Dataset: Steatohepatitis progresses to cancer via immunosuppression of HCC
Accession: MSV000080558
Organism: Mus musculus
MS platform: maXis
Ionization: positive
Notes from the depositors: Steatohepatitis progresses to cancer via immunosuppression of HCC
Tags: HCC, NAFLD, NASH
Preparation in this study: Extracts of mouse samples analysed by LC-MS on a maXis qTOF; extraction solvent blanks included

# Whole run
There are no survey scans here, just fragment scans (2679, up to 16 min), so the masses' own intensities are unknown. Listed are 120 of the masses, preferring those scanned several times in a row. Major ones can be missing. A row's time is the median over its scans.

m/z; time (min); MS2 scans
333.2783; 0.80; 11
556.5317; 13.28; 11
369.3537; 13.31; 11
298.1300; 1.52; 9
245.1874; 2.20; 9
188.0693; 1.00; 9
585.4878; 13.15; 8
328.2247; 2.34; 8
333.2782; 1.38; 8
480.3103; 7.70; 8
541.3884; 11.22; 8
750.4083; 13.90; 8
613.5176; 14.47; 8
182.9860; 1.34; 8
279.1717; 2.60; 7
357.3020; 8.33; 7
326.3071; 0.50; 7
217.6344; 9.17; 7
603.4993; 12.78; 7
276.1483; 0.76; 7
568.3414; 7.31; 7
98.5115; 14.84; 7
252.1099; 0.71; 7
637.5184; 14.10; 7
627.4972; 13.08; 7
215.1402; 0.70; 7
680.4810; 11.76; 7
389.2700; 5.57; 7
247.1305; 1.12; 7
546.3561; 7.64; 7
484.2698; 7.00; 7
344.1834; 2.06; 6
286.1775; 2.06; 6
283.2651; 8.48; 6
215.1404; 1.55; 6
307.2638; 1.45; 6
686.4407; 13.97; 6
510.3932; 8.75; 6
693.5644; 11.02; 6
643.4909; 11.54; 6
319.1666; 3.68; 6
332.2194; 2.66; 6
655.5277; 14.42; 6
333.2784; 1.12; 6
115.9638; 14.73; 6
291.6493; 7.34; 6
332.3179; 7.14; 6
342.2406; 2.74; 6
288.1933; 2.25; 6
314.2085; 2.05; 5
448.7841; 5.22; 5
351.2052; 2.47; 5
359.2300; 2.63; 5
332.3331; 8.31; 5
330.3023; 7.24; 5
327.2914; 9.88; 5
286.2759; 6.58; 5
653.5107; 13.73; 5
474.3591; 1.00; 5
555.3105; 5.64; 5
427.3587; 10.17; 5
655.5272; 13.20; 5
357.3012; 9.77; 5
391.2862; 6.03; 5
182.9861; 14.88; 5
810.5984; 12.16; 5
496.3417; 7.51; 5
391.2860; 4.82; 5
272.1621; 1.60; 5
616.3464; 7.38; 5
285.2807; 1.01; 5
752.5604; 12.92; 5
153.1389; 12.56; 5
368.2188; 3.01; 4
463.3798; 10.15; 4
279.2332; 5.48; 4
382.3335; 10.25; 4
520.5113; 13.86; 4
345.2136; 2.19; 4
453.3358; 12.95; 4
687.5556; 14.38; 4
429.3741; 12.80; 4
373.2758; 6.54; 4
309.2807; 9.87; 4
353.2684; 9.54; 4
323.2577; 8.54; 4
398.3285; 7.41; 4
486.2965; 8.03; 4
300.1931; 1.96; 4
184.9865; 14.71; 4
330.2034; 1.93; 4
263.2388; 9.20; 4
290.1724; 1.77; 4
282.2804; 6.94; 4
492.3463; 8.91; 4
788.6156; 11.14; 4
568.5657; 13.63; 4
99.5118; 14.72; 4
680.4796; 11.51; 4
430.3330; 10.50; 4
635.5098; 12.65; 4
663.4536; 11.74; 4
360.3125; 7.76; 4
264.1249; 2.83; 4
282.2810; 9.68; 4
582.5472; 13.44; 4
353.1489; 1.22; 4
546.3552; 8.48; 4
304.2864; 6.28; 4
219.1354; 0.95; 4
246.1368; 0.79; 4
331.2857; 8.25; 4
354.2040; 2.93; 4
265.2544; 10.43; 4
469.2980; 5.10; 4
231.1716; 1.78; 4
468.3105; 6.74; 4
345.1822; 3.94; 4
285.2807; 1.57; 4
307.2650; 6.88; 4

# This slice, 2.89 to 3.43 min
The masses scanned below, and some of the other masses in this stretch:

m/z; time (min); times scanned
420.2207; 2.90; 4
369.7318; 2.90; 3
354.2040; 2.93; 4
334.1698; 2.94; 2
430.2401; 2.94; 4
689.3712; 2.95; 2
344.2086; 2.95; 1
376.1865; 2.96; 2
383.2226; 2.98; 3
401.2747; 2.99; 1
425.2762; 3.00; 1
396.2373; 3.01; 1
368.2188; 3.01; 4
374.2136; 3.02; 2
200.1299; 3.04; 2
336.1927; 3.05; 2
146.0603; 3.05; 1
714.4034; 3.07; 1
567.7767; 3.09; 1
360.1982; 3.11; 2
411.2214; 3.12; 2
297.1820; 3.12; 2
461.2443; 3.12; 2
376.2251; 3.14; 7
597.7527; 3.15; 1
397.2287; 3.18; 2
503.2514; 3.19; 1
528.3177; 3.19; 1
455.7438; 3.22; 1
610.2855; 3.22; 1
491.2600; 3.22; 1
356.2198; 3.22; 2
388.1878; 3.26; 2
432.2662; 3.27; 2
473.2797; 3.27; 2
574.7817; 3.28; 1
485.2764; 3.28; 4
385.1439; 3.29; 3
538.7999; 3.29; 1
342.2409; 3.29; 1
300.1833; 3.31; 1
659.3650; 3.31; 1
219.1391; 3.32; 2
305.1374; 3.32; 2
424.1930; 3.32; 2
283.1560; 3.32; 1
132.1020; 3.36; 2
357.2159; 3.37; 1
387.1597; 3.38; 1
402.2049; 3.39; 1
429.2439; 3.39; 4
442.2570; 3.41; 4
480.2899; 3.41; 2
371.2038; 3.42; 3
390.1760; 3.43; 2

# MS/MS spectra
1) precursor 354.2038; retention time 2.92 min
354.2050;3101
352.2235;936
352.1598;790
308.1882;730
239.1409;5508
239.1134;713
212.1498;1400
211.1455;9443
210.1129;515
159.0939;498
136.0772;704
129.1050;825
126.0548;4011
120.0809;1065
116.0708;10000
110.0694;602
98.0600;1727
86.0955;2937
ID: C17H28N3O5+; most likely C17H27N3O5 as [M+H]+. No structure assigned. Class: Carboxylic acids and derivatives.
Possible structures for C17H27N3O5 [M+H]+ (probability):
- CCC(C)C(NC(=O)C1CCCN1C=O)C(=O)N1CCCC1C(=O)O (in silico) 0.12
- CC(C)CC(NC(=O)C1CCCN1C=O)C(=O)N1CCCC1C(=O)O (in silico) 0.06
- none of these 0.82
Assigned peaks:
- m/z 86.0955 C5H12N+
- m/z 98.0600 C5H8NO+
- m/z 116.0708 C5H10NO2+
- m/z 120.0809 C8H10N+
- m/z 126.0548 C6H8NO2+
- m/z 136.0772 C8H10NO+
- m/z 210.1129 C11H16NO3+
- m/z 211.1455 C11H19N2O2+
- m/z 239.1409 C12H19N2O3+
- m/z 354.2050 precursor

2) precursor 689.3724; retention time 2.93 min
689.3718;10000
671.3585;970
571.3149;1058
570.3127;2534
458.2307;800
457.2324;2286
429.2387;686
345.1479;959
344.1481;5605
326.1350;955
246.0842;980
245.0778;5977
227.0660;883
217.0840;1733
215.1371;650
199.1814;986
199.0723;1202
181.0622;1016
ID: C30H53N6O12+; most likely C30H52N6O12 as [M+H]+. No structure assigned.
Assigned peaks:
- m/z 181.0622 C8H9N2O3+
- m/z 199.1814 C11H23N2O+
- m/z 217.0840 C9H9N6O+
- m/z 227.0660 C9H11N2O5+
- m/z 326.1350 C14H20N3O6+
- m/z 429.2387 C21H35NO8+•
- m/z 570.3127 C26H44N5O9+
- m/z 671.3585 C30H51N6O11+

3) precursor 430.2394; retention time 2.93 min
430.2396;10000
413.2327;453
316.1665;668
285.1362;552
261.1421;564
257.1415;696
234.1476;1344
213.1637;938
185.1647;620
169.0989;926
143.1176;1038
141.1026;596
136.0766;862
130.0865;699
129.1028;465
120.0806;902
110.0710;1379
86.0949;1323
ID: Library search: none. Formula: undetermined. Low-mass fragments fit 136.0766 C8H10NO+, 120.0806 C8H10N+, 110.0710 C5H8N3+. Commonly read as 136.0766 (tyrosine immonium), 120.0806 (phenylalanine immonium), 110.0710 (histidine immonium), though other structures fit.

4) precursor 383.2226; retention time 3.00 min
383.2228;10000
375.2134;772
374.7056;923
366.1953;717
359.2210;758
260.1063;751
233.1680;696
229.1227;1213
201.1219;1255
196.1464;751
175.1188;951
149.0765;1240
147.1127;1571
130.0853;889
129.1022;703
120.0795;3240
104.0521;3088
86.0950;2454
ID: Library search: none. Formula: undetermined. Losses from the precursor: NH3 to 366.1953. Low-mass fragments fit 147.1127 C6H15N2O2+.

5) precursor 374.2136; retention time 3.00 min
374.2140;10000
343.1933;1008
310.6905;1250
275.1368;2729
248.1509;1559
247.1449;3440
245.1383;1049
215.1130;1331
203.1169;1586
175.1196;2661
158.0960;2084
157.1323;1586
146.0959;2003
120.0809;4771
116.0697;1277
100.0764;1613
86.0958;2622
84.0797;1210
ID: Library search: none. Formula: undetermined. Low-mass fragments fit 120.0809 C8H10N+, 116.0697 C5H10NO2+, 86.0958 C5H12N+. Commonly read as 120.0809 (phenylalanine immonium), 86.0958 (leucine or isoleucine immonium), though other structures fit.

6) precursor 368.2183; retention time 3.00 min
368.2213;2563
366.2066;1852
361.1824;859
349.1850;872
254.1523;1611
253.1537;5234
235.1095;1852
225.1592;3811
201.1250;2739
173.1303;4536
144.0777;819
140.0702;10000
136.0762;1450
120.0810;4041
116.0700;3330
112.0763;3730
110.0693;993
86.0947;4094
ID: C18H30N3O5+; most likely C18H29N3O5 as [M+H]+. No structure assigned. Class: Polypeptides.
Possible structures for C18H29N3O5 [M+H]+ (probability):
- CCC(C)C(NC(=O)C1CCCN1C(C)=O)C(=O)N1CCCC1C(=O)O (in silico) 0.09
- CC(=O)N1CCCC1C(=O)NC(CC(C)C)C(=O)N1CCCC1C(=O)O (in silico) 0.08
- none of these 0.83
Assigned peaks:
- m/z 112.0763 C6H10NO+
- m/z 116.0700 C5H10NO2+
- m/z 120.0810 C8H10N+
- m/z 136.0762 C8H10NO+
- m/z 140.0702 C7H10NO2+
- m/z 144.0777 C5H10N3O2+
- m/z 201.1250 C9H17N2O3+
- m/z 225.1592 C12H21N2O2+
- m/z 235.1095 C12H15N2O3+
- m/z 253.1537 C13H21N2O3+
- m/z 368.2213 precursor

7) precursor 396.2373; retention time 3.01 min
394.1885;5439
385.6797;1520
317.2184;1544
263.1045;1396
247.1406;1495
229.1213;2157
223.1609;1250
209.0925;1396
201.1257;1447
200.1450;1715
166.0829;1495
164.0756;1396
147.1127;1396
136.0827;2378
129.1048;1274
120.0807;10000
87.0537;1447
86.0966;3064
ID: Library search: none. Formula: undetermined. Low-mass fragments fit 147.1127 C6H15N2O2+, 120.0807 C8H10N+, 86.0966 C5H12N+. Commonly read as 120.0807 (phenylalanine immonium), 86.0966 (leucine or isoleucine immonium), though other structures fit.

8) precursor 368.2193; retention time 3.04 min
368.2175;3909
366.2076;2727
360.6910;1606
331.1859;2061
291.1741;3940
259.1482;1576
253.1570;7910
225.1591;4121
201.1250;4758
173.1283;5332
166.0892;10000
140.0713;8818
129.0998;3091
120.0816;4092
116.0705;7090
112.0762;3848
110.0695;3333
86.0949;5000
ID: C18H30N3O5+; most likely C18H29N3O5 as [M+H]+. No structure assigned. Class: Polypeptides.
Possible structures for C18H29N3O5 [M+H]+ (probability):
- CCC(C)C(NC(=O)C1CCCN1C(C)=O)C(=O)N1CCCC1C(=O)O (in silico) 0.09
- CC(=O)N1CCCC1C(=O)NC(CC(C)C)C(=O)N1CCCC1C(=O)O (in silico) 0.05
- none of these 0.86
Assigned peaks:
- m/z 112.0762 C6H10NO+
- m/z 116.0705 C5H10NO2+
- m/z 120.0816 C8H10N+
- m/z 140.0713 C7H10NO2+
- m/z 173.1283 C8H17N2O2+
- m/z 201.1250 C9H17N2O3+
- m/z 225.1591 C12H21N2O2+
- m/z 253.1570 C13H21N2O3+
- m/z 368.2175 precursor

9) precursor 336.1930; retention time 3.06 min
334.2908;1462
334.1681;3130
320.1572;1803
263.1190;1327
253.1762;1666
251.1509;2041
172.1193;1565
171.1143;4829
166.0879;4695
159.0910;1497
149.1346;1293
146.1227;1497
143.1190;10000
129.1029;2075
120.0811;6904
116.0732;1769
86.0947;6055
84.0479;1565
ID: C17H26N3O4+; most likely C17H25N3O4 as [M+H]+. No structure assigned.

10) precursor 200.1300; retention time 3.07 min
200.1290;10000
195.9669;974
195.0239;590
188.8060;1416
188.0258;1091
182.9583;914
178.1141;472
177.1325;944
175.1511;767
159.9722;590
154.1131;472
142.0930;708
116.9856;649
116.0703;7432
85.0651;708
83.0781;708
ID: C10H18NO3+; most likely C10H17NO3 as [M+H]+. No structure assigned. A better scan would help confirm this.
Assigned peaks:
- m/z 85.0651 C5H9O+
- m/z 116.0703 C5H10NO2+
- m/z 200.1290 precursor

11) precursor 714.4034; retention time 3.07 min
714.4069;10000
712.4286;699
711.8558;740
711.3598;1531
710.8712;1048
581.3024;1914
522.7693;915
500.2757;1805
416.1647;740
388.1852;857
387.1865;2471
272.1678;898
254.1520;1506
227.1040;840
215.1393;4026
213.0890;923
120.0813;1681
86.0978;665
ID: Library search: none. Formula: undetermined. Low-mass fragments fit 120.0813 C8H10N+, 86.0978 C5H12N+. Commonly read as 120.0813 (phenylalanine immonium), 86.0978 (leucine or isoleucine immonium), though other structures fit.

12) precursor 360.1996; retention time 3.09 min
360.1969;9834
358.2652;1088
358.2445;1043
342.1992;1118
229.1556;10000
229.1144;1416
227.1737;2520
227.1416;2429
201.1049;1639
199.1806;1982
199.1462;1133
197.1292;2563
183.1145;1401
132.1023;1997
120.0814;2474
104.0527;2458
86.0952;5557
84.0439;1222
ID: Best ion formula, uncertain: C13H26N7O5+. This spectrum alone may not be enough to confirm it.
Assigned peaks:
- m/z 84.0439 C4H6NO+
- m/z 120.0814 C8H10N+
- m/z 132.1023 C6H14NO2+
- m/z 183.1145 C9H15N2O2+
- m/z 197.1292 C10H17N2O2+
- m/z 360.1969 precursor

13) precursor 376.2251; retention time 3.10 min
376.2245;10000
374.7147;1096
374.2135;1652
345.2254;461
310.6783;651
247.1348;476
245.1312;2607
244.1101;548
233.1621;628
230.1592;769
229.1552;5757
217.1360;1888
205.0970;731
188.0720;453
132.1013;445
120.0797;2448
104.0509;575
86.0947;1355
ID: Ion formula C20H30N3O4+; adduct and structure open. A better scan would help confirm this.

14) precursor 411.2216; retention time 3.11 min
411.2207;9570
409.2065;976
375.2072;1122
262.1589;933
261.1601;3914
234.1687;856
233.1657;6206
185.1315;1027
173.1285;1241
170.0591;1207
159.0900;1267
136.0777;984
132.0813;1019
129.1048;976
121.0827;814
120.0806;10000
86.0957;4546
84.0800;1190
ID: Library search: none. Formula: undetermined. Low-mass fragments fit 132.0813 C9H10N+, 120.0806 C8H10N+, 86.0957 C5H12N+, 84.0800 C5H10N+. Commonly read as 120.0806 (phenylalanine immonium), 86.0957 (leucine or isoleucine immonium), though other structures fit.

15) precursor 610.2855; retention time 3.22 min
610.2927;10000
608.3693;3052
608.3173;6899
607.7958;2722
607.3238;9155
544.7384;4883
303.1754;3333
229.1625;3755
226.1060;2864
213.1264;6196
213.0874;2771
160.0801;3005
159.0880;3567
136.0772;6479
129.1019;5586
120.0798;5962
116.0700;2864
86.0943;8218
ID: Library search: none. Formula: undetermined. Low-mass fragments fit 136.0772 C8H10NO+, 116.0700 C5H10NO2+. Commonly read as 136.0772 (tyrosine immonium), though other structures fit.

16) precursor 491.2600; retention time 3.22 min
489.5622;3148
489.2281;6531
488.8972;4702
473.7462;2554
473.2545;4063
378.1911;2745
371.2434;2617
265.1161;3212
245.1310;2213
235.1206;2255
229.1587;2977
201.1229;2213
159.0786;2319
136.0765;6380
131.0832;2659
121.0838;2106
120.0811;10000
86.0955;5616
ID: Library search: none. Formula: undetermined. Low-mass fragments fit 120.0811 C8H10N+, 86.0955 C5H12N+. Commonly read as 120.0811 (phenylalanine immonium), 86.0955 (leucine or isoleucine immonium), though other structures fit.

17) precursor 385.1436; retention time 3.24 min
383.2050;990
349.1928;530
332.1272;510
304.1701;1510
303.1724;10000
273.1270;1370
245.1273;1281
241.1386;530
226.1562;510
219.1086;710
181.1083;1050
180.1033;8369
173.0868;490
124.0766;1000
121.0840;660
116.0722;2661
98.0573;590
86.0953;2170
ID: Best ion formula, uncertain: C17H25N2O6S+. A better scan would help confirm this.
Assigned peaks:
- m/z 124.0766 C7H10NO+
- m/z 180.1033 C10H14NO2+
- m/z 245.1273 C14H17N2O2+
- m/z 273.1270 C12H21N2O3S+
- m/z 303.1724 C17H23N2O3+

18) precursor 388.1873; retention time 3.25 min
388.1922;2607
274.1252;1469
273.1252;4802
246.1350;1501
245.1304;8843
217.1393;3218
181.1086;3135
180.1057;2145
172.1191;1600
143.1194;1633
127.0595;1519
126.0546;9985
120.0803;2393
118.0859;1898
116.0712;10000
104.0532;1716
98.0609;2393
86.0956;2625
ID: C20H26N3O5+; most likely C20H25N3O5 as [M+H]+. No structure assigned.
Possible structures for C20H25N3O5 [M+H]+ (probability):
- O=C1CCN(C(=O)NC(Cc2ccccc2)C(=O)N2CCCC2C(=O)O)CC1 0.21
- CC1NC(=O)C(C)OC(=O)C2CCCN2C(=O)C(Cc2ccccc2)NC1=O (in silico) 0.09
- none of these 0.70
Assigned peaks:
- m/z 86.0956 C5H12N+
- m/z 98.0609 C5H8NO+
- m/z 116.0712 C5H10NO2+
- m/z 118.0859 C5H12NO2+
- m/z 120.0803 C8H10N+
- m/z 126.0546 C6H8NO2+
- m/z 143.1194 C7H15N2O+
- m/z 181.1086 C7H17O5+
- m/z 245.1304 C14H17N2O2+
- m/z 273.1252 C15H17N2O3+
- m/z 274.1252 C19H16NO+
- m/z 388.1922 precursor

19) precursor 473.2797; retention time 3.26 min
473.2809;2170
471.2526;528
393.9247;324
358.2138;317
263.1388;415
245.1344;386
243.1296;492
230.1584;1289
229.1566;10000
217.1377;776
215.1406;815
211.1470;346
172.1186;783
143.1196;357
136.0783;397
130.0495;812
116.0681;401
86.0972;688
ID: C25H37N4O5+; most likely C25H36N4O5 as [M+H]+. No structure assigned. Class: Polypeptides.
Possible structures for C25H36N4O5 [M+H]+ (probability):
- CCC(C)C(NC(=O)C1CCCN1C(=O)C(Cc1ccccc1)NC(=O)C1CCCN1)C(=O)O (in silico) 0.08
- CC(C)CC(NC(=O)C1CCCN1C(=O)C(Cc1ccccc1)NC(=O)C1CCCN1)C(=O)O (in silico) 0.06
- none of these 0.86
Assigned peaks:
- m/z 86.0972 C5H12N+
- m/z 130.0495 C5H8NO3+
- m/z 215.1406 C10H19N2O3+
- m/z 229.1566 C11H21N2O3+
- m/z 263.1388 C14H19N2O3+
- m/z 473.2809 precursor

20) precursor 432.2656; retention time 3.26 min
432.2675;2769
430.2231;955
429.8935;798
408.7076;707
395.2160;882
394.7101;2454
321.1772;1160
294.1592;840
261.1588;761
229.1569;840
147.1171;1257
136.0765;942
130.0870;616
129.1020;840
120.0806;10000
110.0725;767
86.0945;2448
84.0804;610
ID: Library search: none. Tentative formulas, best first: C27H34N3O2+, score 0.15. Low-mass fragments fit 147.1171 C11H15+, 136.0765 C8H10NO+, 120.0806 C8H10N+, 84.0804 C5H10N+. Commonly read as 120.0806 (phenylalanine immonium), though other structures fit.

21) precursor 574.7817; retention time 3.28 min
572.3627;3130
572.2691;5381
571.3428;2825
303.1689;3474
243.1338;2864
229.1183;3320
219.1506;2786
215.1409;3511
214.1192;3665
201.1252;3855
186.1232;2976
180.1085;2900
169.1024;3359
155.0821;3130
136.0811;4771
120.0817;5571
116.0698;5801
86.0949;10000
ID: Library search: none. Formula: undetermined. Low-mass fragments fit 169.1024 C13H13+, 120.0817 C8H10N+, 116.0698 C5H10NO2+. Commonly read as 120.0817 (phenylalanine immonium), though other structures fit.

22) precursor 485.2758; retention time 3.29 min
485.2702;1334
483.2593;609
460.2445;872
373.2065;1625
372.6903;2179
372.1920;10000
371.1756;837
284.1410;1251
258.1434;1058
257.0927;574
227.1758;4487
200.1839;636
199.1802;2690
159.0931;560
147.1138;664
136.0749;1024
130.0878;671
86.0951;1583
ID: C24H38N4NaO5+; most likely C24H38N4O5 as [M+Na]+. No structure assigned. Another ion of the same compound would help confirm this.
Assigned peaks:
- m/z 130.0878 C6H12NO2+
- m/z 159.0931 C10H11N2+
- m/z 199.1802 C11H23N2O+
- m/z 227.1758 C12H23N2O2+
- m/z 258.1434 C9H21N3NaO4+
- m/z 284.1410 C16H18N3O2+
- m/z 485.2702 precursor

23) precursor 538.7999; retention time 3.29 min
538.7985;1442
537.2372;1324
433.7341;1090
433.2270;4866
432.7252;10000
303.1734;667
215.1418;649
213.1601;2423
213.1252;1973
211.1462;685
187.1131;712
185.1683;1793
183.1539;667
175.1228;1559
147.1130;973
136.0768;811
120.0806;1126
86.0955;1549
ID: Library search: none. Formula: undetermined. Low-mass fragments fit 136.0768 C8H10NO+, 120.0806 C8H10N+, 86.0955 C5H12N+. Commonly read as 86.0955 (leucine or isoleucine immonium), though other structures fit.

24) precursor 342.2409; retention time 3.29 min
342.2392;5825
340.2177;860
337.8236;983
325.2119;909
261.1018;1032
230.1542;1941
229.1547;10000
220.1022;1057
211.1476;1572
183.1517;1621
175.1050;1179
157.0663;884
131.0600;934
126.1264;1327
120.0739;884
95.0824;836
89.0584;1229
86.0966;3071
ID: Tentatively diprotin A, CCC(C)C(N)C(=O)N1CCCC1C(=O)NC(C(=O)O)C(C)CC or a related isomer (C17H31N3O4, [M+H]+).
Possible structures for C17H31N3O4 [M+H]+ (probability):
- diprotin A, CCC(C)C(N)C(=O)N1CCCC1C(=O)NC(C(=O)O)C(C)CC 0.38
- Leu-Pro-Ile, CCC(C)C(NC(=O)C1CCCN1C(=O)C(N)CC(C)C)C(=O)O 0.05
- Ile-Pro-Leu, CCC(C)C(N)C(=O)N1CCCC1C(=O)NC(CC(C)C)C(=O)O 0.04
- none of these 0.53
Assigned peaks:
- m/z 86.0966 C5H12N+
- m/z 131.0600 C8H7N2+
- m/z 157.0663 C11H9O+
- m/z 211.1476 C16H19+
- m/z 229.1547 C11H21N2O3+
- m/z 230.1542 C15H20NO+
- m/z 325.2119 C17H29N2O4+
- m/z 342.2392 precursor

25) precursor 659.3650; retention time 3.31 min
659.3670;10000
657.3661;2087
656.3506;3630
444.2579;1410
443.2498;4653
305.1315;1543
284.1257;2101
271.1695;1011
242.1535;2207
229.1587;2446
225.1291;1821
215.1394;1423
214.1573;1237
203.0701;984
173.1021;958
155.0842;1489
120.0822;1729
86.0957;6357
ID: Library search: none. Formula: undetermined. Low-mass fragments fit 120.0822 C8H10N+, 86.0957 C5H12N+. Commonly read as 120.0822 (phenylalanine immonium), 86.0957 (leucine or isoleucine immonium), though other structures fit.

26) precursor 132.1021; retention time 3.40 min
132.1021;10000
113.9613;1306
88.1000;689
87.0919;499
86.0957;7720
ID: C6H14NO2+; most likely C6H13NO2 as [M+H]+. No structure assigned. Class: Carboxylic acids and derivatives.
Possible structures for C6H13NO2 [M+H]+ (probability):
- Isoleucine, CCC(C)C(N)C(=O)O 0.27
- Leucine, CC(C)CC(N)C(=O)O 0.04
- none of these 0.69
Assigned peaks:
- m/z 86.0957 C5H12N+
- m/z 132.1021 precursor

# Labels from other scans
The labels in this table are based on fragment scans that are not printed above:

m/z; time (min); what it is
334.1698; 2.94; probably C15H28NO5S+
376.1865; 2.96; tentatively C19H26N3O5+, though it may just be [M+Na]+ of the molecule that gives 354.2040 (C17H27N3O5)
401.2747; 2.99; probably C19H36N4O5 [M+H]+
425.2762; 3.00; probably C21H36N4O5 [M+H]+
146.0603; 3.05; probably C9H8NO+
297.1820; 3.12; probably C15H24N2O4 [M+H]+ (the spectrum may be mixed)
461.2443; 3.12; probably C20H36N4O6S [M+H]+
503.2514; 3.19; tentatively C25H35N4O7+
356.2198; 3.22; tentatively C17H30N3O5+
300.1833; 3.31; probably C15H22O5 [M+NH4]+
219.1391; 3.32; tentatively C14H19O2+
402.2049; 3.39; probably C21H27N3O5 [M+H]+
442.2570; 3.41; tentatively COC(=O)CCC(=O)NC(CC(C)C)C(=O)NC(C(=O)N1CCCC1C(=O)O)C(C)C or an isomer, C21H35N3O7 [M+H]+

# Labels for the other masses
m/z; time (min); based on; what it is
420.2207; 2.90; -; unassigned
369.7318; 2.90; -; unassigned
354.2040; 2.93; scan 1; probably C17H27N3O5 [M+H]+
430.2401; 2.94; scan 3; unassigned
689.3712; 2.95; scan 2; probably C30H52N6O12 [M+H]+
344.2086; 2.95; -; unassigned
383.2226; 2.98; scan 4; unassigned
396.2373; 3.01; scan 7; unassigned
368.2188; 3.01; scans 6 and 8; probably C18H29N3O5 [M+H]+
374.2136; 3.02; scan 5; unassigned
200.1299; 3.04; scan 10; probably C10H17NO3 [M+H]+
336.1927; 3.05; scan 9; probably C17H25N3O4 [M+H]+
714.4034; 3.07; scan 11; unassigned
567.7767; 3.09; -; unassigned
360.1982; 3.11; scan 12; tentatively C13H26N7O5+
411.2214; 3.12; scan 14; unassigned
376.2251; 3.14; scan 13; probably C20H30N3O4+
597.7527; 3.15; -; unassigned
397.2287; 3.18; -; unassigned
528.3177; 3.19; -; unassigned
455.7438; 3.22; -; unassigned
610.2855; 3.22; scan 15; unassigned
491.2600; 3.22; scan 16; unassigned
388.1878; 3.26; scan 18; probably C20H25N3O5 [M+H]+
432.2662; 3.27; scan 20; unassigned
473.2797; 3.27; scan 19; probably C25H36N4O5 [M+H]+
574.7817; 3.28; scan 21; unassigned
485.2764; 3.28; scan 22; probably C24H38N4O5 [M+Na]+
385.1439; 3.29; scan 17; tentatively C17H25N2O6S+
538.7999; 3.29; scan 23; unassigned
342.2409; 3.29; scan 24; tentatively diprotin A or an isomer, C17H31N3O4 [M+H]+
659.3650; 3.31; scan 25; unassigned
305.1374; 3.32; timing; probably [M+Na]+ of the molecule that gives 300.1833 (C15H22O5)
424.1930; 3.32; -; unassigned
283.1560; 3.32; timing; probably [M+H]+ of the molecule that gives 300.1833 (C15H22O5)
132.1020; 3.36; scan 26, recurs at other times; probably C6H13NO2 [M+H]+ (perhaps background, or a peak's tail)
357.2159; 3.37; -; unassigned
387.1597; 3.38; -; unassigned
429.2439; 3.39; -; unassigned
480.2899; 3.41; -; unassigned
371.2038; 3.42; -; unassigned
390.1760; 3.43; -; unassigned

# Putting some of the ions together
- At 3.31 min, 3 masses probably come from one molecule, C15H22O5: 300.1833 [M+NH4]+, 283.1560 [M+H]+ and 305.1374 [M+Na]+.